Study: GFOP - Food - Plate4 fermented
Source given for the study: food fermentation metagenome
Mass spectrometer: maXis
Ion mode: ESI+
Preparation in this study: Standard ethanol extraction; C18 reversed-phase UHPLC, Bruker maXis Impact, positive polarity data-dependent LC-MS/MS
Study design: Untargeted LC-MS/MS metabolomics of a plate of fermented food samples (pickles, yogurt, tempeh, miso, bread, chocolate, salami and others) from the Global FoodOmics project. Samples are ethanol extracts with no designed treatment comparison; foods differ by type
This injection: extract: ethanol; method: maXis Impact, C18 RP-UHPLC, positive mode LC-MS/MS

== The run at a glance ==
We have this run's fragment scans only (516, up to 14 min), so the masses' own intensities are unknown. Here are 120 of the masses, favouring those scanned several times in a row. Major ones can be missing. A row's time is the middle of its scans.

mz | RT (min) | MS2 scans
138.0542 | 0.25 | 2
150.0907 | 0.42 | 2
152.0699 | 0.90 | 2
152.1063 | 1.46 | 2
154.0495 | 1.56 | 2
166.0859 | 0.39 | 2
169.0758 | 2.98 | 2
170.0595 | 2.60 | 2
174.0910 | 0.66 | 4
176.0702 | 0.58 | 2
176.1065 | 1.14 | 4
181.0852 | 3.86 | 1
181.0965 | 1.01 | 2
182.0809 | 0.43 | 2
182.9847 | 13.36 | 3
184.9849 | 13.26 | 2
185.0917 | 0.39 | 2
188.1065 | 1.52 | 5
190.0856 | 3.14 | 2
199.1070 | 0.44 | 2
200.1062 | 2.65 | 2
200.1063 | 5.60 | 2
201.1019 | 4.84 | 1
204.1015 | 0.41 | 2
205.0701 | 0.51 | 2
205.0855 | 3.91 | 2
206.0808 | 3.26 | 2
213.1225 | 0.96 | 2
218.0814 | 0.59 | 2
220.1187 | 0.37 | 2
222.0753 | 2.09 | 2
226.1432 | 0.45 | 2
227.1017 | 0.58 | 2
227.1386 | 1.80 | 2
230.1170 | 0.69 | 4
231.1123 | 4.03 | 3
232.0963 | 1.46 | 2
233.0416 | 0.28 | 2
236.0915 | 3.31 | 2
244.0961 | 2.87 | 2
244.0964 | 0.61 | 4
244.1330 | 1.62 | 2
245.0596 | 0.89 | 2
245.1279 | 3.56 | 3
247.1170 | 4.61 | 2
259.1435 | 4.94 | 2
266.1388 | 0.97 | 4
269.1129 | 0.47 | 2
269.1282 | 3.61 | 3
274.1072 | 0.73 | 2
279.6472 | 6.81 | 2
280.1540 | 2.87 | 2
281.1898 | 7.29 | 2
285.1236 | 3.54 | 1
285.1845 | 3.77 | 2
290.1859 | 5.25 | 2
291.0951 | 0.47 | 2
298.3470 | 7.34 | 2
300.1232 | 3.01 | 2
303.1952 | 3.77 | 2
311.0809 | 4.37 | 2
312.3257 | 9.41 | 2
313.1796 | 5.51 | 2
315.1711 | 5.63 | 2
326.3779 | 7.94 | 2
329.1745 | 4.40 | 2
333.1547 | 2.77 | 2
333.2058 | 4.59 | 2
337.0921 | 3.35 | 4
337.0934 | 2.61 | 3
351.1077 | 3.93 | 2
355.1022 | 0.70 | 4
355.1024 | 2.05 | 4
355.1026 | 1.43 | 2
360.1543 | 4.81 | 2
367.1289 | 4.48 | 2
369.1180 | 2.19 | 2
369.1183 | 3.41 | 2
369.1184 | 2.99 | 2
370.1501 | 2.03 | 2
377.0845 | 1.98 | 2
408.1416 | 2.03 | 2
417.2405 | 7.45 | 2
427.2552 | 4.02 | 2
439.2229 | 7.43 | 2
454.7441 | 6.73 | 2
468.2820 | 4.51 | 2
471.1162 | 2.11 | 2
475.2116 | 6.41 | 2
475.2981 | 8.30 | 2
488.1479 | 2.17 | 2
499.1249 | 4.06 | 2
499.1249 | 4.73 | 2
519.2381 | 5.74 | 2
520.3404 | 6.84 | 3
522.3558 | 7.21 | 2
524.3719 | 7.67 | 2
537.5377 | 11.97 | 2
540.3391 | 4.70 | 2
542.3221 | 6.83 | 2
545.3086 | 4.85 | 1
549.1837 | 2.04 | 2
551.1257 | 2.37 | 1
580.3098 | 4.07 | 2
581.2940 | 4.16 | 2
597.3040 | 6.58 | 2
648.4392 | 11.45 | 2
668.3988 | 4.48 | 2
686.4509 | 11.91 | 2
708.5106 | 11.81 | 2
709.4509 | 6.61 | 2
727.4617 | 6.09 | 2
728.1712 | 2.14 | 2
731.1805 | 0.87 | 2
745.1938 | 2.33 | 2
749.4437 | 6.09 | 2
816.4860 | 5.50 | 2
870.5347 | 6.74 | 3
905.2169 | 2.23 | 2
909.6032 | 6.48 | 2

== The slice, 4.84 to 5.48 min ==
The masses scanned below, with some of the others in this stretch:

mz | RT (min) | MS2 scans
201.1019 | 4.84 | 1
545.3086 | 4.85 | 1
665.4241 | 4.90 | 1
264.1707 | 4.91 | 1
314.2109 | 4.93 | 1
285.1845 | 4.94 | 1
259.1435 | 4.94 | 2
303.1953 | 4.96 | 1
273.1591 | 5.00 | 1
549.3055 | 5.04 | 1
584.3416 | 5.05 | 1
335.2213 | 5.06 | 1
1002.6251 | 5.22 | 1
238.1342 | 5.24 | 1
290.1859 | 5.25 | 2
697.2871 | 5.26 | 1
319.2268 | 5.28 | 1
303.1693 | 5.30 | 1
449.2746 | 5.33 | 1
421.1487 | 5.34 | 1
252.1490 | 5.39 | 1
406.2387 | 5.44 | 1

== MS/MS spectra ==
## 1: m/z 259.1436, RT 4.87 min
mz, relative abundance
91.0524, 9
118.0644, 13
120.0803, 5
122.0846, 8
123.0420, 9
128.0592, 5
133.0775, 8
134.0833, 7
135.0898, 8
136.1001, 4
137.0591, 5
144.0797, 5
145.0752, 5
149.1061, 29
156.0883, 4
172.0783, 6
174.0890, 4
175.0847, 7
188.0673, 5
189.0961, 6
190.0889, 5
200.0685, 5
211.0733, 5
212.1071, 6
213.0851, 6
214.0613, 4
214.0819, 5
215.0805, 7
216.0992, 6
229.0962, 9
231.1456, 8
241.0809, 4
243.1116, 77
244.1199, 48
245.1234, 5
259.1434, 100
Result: Likely formula C15H18N2O2 ([M+H]+, ion C15H19N2O2+). (p = 0.74).
Peaks: m/z 259.1434 C15H19N2O2+ precursor; m/z 244.1199 C14H16N2O2+•; m/z 243.1116 C14H15N2O2+ (CH4 lost); m/z 229.0962 C13H13N2O2+ (C2H6 lost); m/z 215.0805 C12H11N2O2+ (C3H8 lost); m/z 212.1071 C14H14NO+ (CH5NO lost); m/z 200.0685 C12H10NO2+ (C3H9N lost); m/z 175.0847 C10H11N2O+ (C5H8O lost); m/z 149.1061 C9H13N2+ (C6H6O2 lost); m/z 145.0752 C9H9N2+ (C6H10O2 lost); m/z 144.0797 C10H10N+ (C5H9NO2 lost); m/z 137.0591 C8H9O2+ (C7H10N2 lost); m/z 122.0846 C7H10N2+•; m/z 120.0803 C8H10N+ (C7H9NO2 lost); m/z 118.0644 C8H8N+ (C7H11NO2 lost)

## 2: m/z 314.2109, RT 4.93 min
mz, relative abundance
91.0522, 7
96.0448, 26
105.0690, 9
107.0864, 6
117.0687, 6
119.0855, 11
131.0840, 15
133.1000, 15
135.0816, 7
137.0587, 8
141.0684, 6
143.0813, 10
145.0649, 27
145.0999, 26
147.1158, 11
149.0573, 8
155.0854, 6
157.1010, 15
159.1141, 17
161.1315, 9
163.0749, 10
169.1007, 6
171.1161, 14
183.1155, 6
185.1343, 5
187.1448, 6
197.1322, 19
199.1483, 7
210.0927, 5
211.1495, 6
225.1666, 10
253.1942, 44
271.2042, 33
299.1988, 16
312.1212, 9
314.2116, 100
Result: Ion formula probably C20H28NO2+. (p = 0.53).
Peaks: m/z 314.2116 C20H28NO2+ precursor; m/z 271.2042 C19H27O+ (HNCO lost); m/z 253.1942 C19H25+ (CH3NO2 lost); m/z 199.1483 C15H19+ (C5H9NO2 lost); m/z 197.1322 C15H17+ (C5H11NO2 lost); m/z 183.1155 C14H15+ (C6H13NO2 lost); m/z 171.1161 C13H15+ (C7H13NO2 lost); m/z 169.1007 C13H13+ (C7H15NO2 lost); m/z 163.0749 C10H11O2+ (C10H17N lost); m/z 161.1315 C12H17+ (C8H11NO2 lost); m/z 157.1010 C12H13+ (C8H15NO2 lost); m/z 155.0854 C12H11+ (C8H17NO2 lost); m/z 147.1158 C11H15+ (C9H13NO2 lost); m/z 145.0999 C11H13+ (C9H15NO2 lost); m/z 145.0649 C10H9O+ (C10H19NO lost); m/z 141.0684 C11H9+ (C9H19NO2 lost); m/z 137.0587 C8H9O2+ (C12H19N lost); m/z 133.1000 C10H13+ (C10H15NO2 lost); m/z 131.0840 C10H11+ (C10H17NO2 lost); m/z 119.0855 C9H11+ (C11H17NO2 lost); m/z 117.0687 C9H9+ (C11H19NO2 lost); m/z 105.0690 C8H9+; m/z 96.0448 C5H6NO+

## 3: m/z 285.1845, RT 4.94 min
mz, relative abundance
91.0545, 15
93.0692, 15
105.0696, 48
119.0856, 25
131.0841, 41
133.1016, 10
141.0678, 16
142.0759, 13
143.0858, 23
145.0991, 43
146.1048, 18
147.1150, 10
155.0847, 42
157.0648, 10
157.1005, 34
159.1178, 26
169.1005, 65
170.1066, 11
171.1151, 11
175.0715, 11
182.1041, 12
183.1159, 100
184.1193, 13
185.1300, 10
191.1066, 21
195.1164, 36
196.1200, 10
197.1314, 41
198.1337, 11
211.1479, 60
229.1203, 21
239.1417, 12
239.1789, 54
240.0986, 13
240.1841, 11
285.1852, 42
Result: Composition C19H25O2+; not identified further. (p = 0.99).
Peaks: m/z 285.1852 C19H25O2+ precursor; m/z 239.1789 C18H23+ (CH2O2 lost); m/z 239.1417 C17H19O+ (C2H6O lost); m/z 229.1203 C15H17O2+ (C4H8 lost); m/z 211.1479 C16H19+ (C3H6O2 lost); m/z 197.1314 C15H17+ (C4H8O2 lost); m/z 195.1164 C15H15+ (C4H10O2 lost); m/z 191.1066 C12H15O2+ (C7H10 lost); m/z 183.1159 C14H15+ (C5H10O2 lost); m/z 171.1151 C13H15+ (C6H10O2 lost); m/z 169.1005 C13H13+ (C6H12O2 lost); m/z 157.1005 C12H13+ (C7H12O2 lost); m/z 157.0648 C11H9O+ (C8H16O lost); m/z 155.0847 C12H11+ (C7H14O2 lost); m/z 143.0858 C11H11+ (C8H14O2 lost); m/z 133.1016 C10H13+ (C9H12O2 lost); m/z 131.0841 C10H11+ (C9H14O2 lost); m/z 119.0856 C9H11+ (C10H14O2 lost); m/z 105.0696 C8H9+ (C11H16O2 lost); m/z 93.0692 C7H9+ (C12H16O2 lost); m/z 91.0545 C7H7+ (C12H18O2 lost)

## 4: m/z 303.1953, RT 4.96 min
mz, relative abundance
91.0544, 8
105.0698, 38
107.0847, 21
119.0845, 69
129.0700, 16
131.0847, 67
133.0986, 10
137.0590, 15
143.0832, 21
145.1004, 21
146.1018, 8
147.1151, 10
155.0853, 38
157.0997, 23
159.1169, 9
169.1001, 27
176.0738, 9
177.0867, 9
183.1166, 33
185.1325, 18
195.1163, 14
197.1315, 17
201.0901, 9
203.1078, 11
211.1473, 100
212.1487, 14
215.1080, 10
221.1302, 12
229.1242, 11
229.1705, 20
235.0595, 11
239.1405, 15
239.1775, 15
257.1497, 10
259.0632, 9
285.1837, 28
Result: Composition C19H27O3+; not identified further. (p = 0.95).
Peaks: m/z 285.1837 C19H25O2+ (H2O lost); m/z 239.1775 C18H23+ (CH2O2 + H2O lost); m/z 239.1405 C17H19O+; m/z 221.1302 C17H17+; m/z 211.1473 C16H19+ (C3H8O3 lost); m/z 201.0901 C13H13O2+ (C6H14O lost); m/z 197.1315 C15H17+ (C4H10O3 lost); m/z 185.1325 C14H17+ (C5H10O3 lost); m/z 183.1166 C14H15+ (C5H12O3 lost); m/z 169.1001 C13H13+ (C6H14O3 lost); m/z 159.1169 C12H15+ (C7H12O3 lost); m/z 157.0997 C12H13+ (C7H14O3 lost); m/z 155.0853 C12H11+ (C7H16O3 lost); m/z 147.1151 C11H15+ (C8H12O3 lost); m/z 145.1004 C11H13+ (C8H14O3 lost); m/z 137.0590 C8H9O2+ (C11H18O lost); m/z 131.0847 C10H11+ (C9H16O3 lost); m/z 129.0700 C10H9+ (C9H18O3 lost); m/z 119.0845 C9H11+ (C10H16O3 lost); m/z 107.0847 C8H11+ (C11H16O3 lost); m/z 105.0698 C8H9+ (C11H18O3 lost); m/z 91.0544 C7H7+

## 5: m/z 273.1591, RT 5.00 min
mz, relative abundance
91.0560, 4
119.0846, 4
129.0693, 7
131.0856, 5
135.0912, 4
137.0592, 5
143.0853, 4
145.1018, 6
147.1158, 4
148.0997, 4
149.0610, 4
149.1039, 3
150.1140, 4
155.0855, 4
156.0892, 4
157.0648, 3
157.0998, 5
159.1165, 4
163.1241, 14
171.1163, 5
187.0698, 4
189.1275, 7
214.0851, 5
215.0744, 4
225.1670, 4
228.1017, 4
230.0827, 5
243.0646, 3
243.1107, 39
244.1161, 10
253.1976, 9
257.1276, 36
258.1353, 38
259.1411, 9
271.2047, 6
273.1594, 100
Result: Ion formula probably C16H21N2O2+. (p = 0.70).
Peaks: m/z 273.1594 C16H21N2O2+ precursor; m/z 258.1353 C15H18N2O2+•; m/z 257.1276 C15H17N2O2+ (CH4 lost); m/z 243.1107 C14H15N2O2+ (C2H6 lost); m/z 228.1017 C14H14NO2+ (C2H7N lost); m/z 214.0851 C13H12NO2+ (C3H9N lost); m/z 189.1275 C13H17O+ (C3H4N2O lost); m/z 171.1163 C13H15+ (C3H6N2O2 lost); m/z 159.1165 C12H15+ (C4H6N2O2 lost); m/z 157.0998 C12H13+ (C4H8N2O2 lost); m/z 157.0648 C11H9O+ (C5H12N2O lost); m/z 155.0855 C12H11+ (C4H10N2O2 lost); m/z 147.1158 C11H15+ (C5H6N2O2 lost); m/z 145.1018 C11H13+ (C5H8N2O2 lost); m/z 143.0853 C11H11+ (C5H10N2O2 lost); m/z 137.0592 C8H9O2+ (C8H12N2 lost); m/z 135.0912 C8H11N2+ (C8H10O2 lost); m/z 131.0856 C10H11+ (C6H10N2O2 lost); m/z 129.0693 C10H9+ (C6H12N2O2 lost); m/z 119.0846 C9H11+ (C7H10N2O2 lost)

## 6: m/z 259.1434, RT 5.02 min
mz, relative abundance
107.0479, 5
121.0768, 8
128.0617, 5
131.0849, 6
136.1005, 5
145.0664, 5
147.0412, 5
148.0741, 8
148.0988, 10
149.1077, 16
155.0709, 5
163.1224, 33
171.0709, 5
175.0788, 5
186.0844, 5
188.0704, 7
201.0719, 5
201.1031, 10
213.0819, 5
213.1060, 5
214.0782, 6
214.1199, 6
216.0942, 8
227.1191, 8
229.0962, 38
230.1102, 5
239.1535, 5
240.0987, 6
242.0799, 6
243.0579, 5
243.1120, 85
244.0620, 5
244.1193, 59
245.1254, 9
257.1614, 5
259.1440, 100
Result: Likely formula C15H18N2O2 ([M+H]+, ion C15H19N2O2+). (p = 0.80).
Peaks: m/z 259.1440 C15H19N2O2+ precursor; m/z 244.1193 C14H16N2O2+•; m/z 243.1120 C14H15N2O2+ (CH4 lost); m/z 229.0962 C13H13N2O2+ (C2H6 lost); m/z 188.0704 C11H10NO2+ (C4H9N lost); m/z 163.1224 C10H15N2+ (C5H4O2 lost); m/z 149.1077 C9H13N2+ (C6H6O2 lost); m/z 148.0988 C9H12N2+•; m/z 148.0741 C9H10NO+ (C6H9NO lost); m/z 131.0849 C10H11+ (C5H8N2O2 lost); m/z 107.0479 C7H7O+ (C8H12N2O lost)

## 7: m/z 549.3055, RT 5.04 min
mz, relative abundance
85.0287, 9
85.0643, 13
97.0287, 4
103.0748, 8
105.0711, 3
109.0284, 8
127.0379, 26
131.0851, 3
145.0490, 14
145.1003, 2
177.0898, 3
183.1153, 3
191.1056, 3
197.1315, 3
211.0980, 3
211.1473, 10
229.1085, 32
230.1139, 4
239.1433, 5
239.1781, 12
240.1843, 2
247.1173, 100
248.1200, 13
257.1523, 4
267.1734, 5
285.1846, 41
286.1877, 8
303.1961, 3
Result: Composition C30H45O9+; not identified further. (p = 0.98). Likely class: Prenol lipids.
Chance of each structure for C30H46O10 [M+H-H2O]+: 0.08 C=C1C2CCC3C4(C)CC(OC5OC(CO)C(O)C(O)C5OC(=O)CC(C)C)CC(C(=O)O)C4CCC3(C2)C1O; 0.06 C=C1C2CCC3C4(C)CC(OC5OC(COC(=O)CC(C)C)C(O)C(O)C5O)CC(C(=O)O)C4CCC3(C2)C1O; 0.86 not listed
Peaks: m/z 285.1846 C19H25O2+; m/z 267.1734 C19H23O+; m/z 247.1173 C11H19O6+; m/z 239.1781 C18H23+; m/z 239.1433 C17H19O+; m/z 211.1473 C16H19+; m/z 145.0490 C6H9O4+; m/z 127.0379 C6H7O3+; m/z 109.0284 C6H5O2+; m/z 103.0748 C5H11O2+; m/z 97.0287 C5H5O2+; m/z 85.0643 C5H9O+; m/z 85.0287 C4H5O2+

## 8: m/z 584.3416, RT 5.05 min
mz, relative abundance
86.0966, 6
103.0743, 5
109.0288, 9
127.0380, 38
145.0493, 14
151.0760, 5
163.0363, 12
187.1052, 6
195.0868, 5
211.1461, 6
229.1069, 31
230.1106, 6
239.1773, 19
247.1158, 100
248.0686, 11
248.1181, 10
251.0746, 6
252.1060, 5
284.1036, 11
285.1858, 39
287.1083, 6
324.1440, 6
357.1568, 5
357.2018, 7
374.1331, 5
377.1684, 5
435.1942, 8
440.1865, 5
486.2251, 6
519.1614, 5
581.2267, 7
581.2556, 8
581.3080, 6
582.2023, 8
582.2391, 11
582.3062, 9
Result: Likely formula C30H46O10 ([M+NH4]+, ion C30H50NO10+). (p = 0.77).
Peaks: m/z 440.1865 C21H30NO9+ (C9H20O lost); m/z 324.1440 C16H22NO6+; m/z 285.1858 C19H25O2+; m/z 284.1036 C17H16O4+•; m/z 252.1060 C9H18NO7+; m/z 251.0746 C9H15O8+; m/z 248.0686 C16H10NO2+; m/z 247.1158 C11H19O6+; m/z 239.1773 C18H23+; m/z 229.1069 C11H17O5+; m/z 211.1461 C16H19+; m/z 195.0868 C7H15O6+; m/z 145.0493 C6H9O4+; m/z 127.0380 C6H7O3+; m/z 109.0288 C6H5O2+; m/z 103.0743 C5H11O2+

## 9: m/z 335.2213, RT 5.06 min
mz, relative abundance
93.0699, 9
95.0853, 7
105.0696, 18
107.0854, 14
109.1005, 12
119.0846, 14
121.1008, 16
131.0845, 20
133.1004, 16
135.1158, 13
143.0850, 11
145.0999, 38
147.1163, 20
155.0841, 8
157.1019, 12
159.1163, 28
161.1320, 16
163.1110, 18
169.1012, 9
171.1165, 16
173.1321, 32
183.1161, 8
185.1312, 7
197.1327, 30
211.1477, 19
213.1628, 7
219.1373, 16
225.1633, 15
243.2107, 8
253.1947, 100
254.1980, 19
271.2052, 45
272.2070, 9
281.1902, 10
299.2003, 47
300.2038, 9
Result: Likely formula C20H30O4 ([M+H]+, ion C20H31O4+). (p = 0.90).
Peaks: m/z 299.2003 C20H27O2+ (2 H2O lost); m/z 281.1902 C20H25O+ (3 H2O lost); m/z 271.2052 C19H27O+ (CH2O2 + H2O lost); m/z 253.1947 C19H25+; m/z 243.2107 C18H27+ (C2H4O4 lost); m/z 225.1633 C17H21+; m/z 219.1373 C14H19O2+ (C6H12O2 lost); m/z 213.1628 C16H21+ (C4H10O4 lost); m/z 185.1312 C14H17+ (C6H14O4 lost); m/z 183.1161 C14H15+; m/z 173.1321 C13H17+ (C7H14O4 lost); m/z 171.1165 C13H15+ (C7H16O4 lost); m/z 169.1012 C13H13+; m/z 163.1110 C11H15O+ (C9H16O3 lost); m/z 161.1320 C12H17+ (C8H14O4 lost); m/z 159.1163 C12H15+ (C8H16O4 lost); m/z 155.0841 C12H11+; m/z 147.1163 C11H15+ (C9H16O4 lost); m/z 145.0999 C11H13+ (C9H18O4 lost); m/z 143.0850 C11H11+ (C9H20O4 lost); m/z 135.1158 C10H15+; m/z 133.1004 C10H13+; m/z 131.0845 C10H11+; m/z 121.1008 C9H13+; m/z 119.0846 C9H11+; m/z 109.1005 C8H13+; m/z 107.0854 C8H11+; m/z 105.0696 C8H9+; m/z 95.0853 C7H11+; m/z 93.0699 C7H9+

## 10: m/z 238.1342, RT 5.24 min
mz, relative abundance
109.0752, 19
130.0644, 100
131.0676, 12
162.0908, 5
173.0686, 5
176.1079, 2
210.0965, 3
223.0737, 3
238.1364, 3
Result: Small ions: 130.0644 C9H8N+. Tentative formulas, best first: C15H16N3+, score 0.26.

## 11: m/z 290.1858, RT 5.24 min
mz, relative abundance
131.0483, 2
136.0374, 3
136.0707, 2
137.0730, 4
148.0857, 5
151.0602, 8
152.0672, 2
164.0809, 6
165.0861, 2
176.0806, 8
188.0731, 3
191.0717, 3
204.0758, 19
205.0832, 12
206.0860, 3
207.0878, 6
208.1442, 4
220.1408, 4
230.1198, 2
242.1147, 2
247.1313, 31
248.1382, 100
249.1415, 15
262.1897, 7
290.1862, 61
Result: Likely formula C16H23N3O2 ([M+H]+, ion C16H24N3O2+). (p = 0.86).
Peaks: m/z 290.1862 C16H24N3O2+ precursor; m/z 262.1897 C15H24N3O+ (CO lost); m/z 248.1382 C13H18N3O2+ (C3H6 lost); m/z 247.1313 C13H17N3O2+•; m/z 205.0832 C10H11N3O2+•; m/z 204.0758 C10H10N3O2+ (C6H14 lost); m/z 176.0806 C9H10N3O+ (C7H14O lost); m/z 164.0809 C8H10N3O+ (C8H14O lost); m/z 148.0857 C8H10N3+ (C8H14O2 lost)

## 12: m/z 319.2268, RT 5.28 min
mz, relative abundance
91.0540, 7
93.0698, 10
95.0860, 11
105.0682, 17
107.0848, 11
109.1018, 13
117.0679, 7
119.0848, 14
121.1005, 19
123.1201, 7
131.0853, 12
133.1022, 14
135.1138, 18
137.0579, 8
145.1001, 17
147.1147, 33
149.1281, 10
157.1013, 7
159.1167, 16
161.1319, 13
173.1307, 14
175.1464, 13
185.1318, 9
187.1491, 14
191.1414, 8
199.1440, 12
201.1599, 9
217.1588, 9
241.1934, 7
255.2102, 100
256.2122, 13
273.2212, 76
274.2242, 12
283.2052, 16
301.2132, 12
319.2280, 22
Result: Likely formula C20H30O3 ([M+H]+, ion C20H31O3+). (p = 0.74).
Chance of each structure for C20H30O3 [M+H]+: 0.12 Isosteviol, CC12CCC3C(CCC4C(C)(C(=O)O)CCCC34C)(CC1=O)C2; 0.04 Steviol, C=C1CC23CCC4C(C)(C(=O)O)CCCC4(C)C2CCC1(O)C3; 0.84 not listed
Peaks: m/z 319.2280 C20H31O3+ precursor; m/z 301.2132 C20H29O2+ (H2O lost); m/z 283.2052 C20H27O+ (2 H2O lost); m/z 273.2212 C19H29O+ (CH2O2 lost); m/z 255.2102 C19H27+ (CH2O2 + H2O lost); m/z 241.1934 C18H25+ (C2H6O3 lost); m/z 217.1588 C15H21O+ (C5H10O2 lost); m/z 191.1414 C13H19O+ (C7H12O2 lost); m/z 185.1318 C14H17+ (C6H14O3 lost); m/z 175.1464 C13H19+ (C7H12O3 lost); m/z 173.1307 C13H17+ (C7H14O3 lost); m/z 161.1319 C12H17+ (C8H14O3 lost); m/z 159.1167 C12H15+ (C8H16O3 lost); m/z 157.1013 C12H13+ (C8H18O3 lost); m/z 145.1001 C11H13+ (C9H18O3 lost); m/z 131.0853 C10H11+ (C10H20O3 lost); m/z 121.1005 C9H13+ (C11H18O3 lost); m/z 119.0848 C9H11+; m/z 109.1018 C8H13+; m/z 107.0848 C8H11+; m/z 105.0682 C8H9+; m/z 95.0860 C7H11+; m/z 93.0698 C7H9+; m/z 91.0540 C7H7+

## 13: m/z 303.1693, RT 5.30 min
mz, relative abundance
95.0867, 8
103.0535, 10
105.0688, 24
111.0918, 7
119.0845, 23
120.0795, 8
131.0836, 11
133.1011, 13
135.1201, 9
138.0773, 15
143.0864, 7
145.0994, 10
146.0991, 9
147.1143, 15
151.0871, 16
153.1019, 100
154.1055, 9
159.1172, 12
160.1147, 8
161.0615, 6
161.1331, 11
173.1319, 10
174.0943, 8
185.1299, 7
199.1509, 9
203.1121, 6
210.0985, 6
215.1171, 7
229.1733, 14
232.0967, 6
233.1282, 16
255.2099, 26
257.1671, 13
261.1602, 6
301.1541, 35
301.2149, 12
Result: Ion formula probably C17H23N2O3+. (p = 0.55).
Chance of each structure for C17H22N2O3 [M+H]+: 0.10 CCC(=O)c1ccc(OCC(O)Cn2nc(C)cc2C)cc1; 0.07 COc1cccc(C(O)Cn2cnc(C(C)(C)C)cc2=O)c1; 0.83 not listed
Peaks: m/z 261.1602 C15H21N2O2+ (C2H2O lost); m/z 233.1282 C13H17N2O2+ (C4H6O lost); m/z 232.0967 C13H14NO3+ (C4H9N lost); m/z 215.1171 C13H15N2O+ (C4H8O2 lost); m/z 173.1319 C13H17+ (C4H6N2O3 lost); m/z 161.1331 C12H17+ (C5H6N2O3 lost); m/z 159.1172 C12H15+ (C5H8N2O3 lost); m/z 153.1019 C8H13N2O+ (C9H10O2 lost); m/z 151.0871 C8H11N2O+ (C9H12O2 lost); m/z 145.0994 C11H13+ (C6H10N2O3 lost); m/z 138.0773 C7H10N2O+•; m/z 133.1011 C10H13+ (C7H10N2O3 lost); m/z 120.0795 C8H10N+ (C9H13NO3 lost); m/z 119.0845 C9H11+ (C8H12N2O3 lost); m/z 111.0918 C6H11N2+ (C11H12O3 lost); m/z 105.0688 C8H9+ (C9H14N2O3 lost); m/z 103.0535 C8H7+

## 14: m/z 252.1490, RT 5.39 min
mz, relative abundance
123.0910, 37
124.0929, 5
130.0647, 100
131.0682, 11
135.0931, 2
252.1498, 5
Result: Likely formula C16H17N3 ([M+H]+, ion C16H18N3+). (p = 0.99).
Peaks: m/z 252.1498 C16H18N3+ precursor; m/z 130.0647 C9H8N+ (C7H10N2 lost); m/z 123.0910 C7H11N2+ (C9H7N lost)

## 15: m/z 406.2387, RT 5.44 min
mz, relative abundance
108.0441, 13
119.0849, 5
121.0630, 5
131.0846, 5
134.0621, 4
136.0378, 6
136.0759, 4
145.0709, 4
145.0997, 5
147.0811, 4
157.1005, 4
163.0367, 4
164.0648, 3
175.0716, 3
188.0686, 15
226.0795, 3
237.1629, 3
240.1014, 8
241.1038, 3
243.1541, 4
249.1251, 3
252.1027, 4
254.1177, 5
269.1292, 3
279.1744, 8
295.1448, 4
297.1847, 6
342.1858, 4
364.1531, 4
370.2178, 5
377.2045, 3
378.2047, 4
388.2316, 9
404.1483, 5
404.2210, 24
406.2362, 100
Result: Losses from the precursor: C2H4 to 378.2047, 2 H2O to 370.2178. Tentative formulas, best first: C26H32NO3+, score 0.69. Assuming C26H32NO3+: assigned ions: 378.2047 C24H28NO3+, 370.2178 C26H28NO+, 342.1858 C24H24NO+, 297.1847 C20H25O2+, 295.1448 C23H19+, 279.1744 C20H23O+, 254.1177 C16H16NO2+, 252.1027 C16H14NO2+, 249.1251 C18H17O+, 240.1014 C15H14NO2+, 237.1629 C18H21+, 188.0686 C11H10NO2+, 157.1005 C12H13+, 147.0811 C10H11O+, 145.0997 C11H13+, 136.0759 C8H10NO+, 136.0378 C7H6NO2+, 131.0846 C10H11+, 119.0849 C9H11+, 108.0441 C6H6NO+.

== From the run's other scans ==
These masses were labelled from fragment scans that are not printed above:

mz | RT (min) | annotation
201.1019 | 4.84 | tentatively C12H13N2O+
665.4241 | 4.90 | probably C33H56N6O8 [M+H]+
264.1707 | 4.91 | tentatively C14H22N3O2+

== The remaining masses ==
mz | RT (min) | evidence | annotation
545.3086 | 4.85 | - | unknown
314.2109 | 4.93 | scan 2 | tentatively C20H28NO2+
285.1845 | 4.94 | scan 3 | C19H25O2+
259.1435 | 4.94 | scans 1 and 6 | probably C15H18N2O2 [M+H]+
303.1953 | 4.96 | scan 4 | C19H27O3+
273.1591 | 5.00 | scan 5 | tentatively C16H21N2O2+
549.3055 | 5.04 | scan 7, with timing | probably [M+H-H2O]+ of the molecule that gives 584.3416 (C30H46O10)
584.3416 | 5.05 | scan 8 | probably C30H46O10 [M+NH4]+
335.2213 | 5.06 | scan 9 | probably C20H30O4 [M+H]+
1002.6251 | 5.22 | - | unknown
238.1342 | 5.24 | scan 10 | unknown
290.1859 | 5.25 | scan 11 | probably C16H23N3O2 [M+H]+
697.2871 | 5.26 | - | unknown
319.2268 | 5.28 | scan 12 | probably C20H30O3 [M+H]+
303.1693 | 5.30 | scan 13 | tentatively C17H23N2O3+
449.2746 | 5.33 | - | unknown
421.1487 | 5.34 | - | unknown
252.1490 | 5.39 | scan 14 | probably C16H17N3 [M+H]+
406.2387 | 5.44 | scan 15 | unknown

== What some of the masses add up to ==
- At 5.05 min, 2 masses probably come from one molecule, C30H46O10: 584.3416 [M+NH4]+ and 549.3055 [M+H-H2O]+.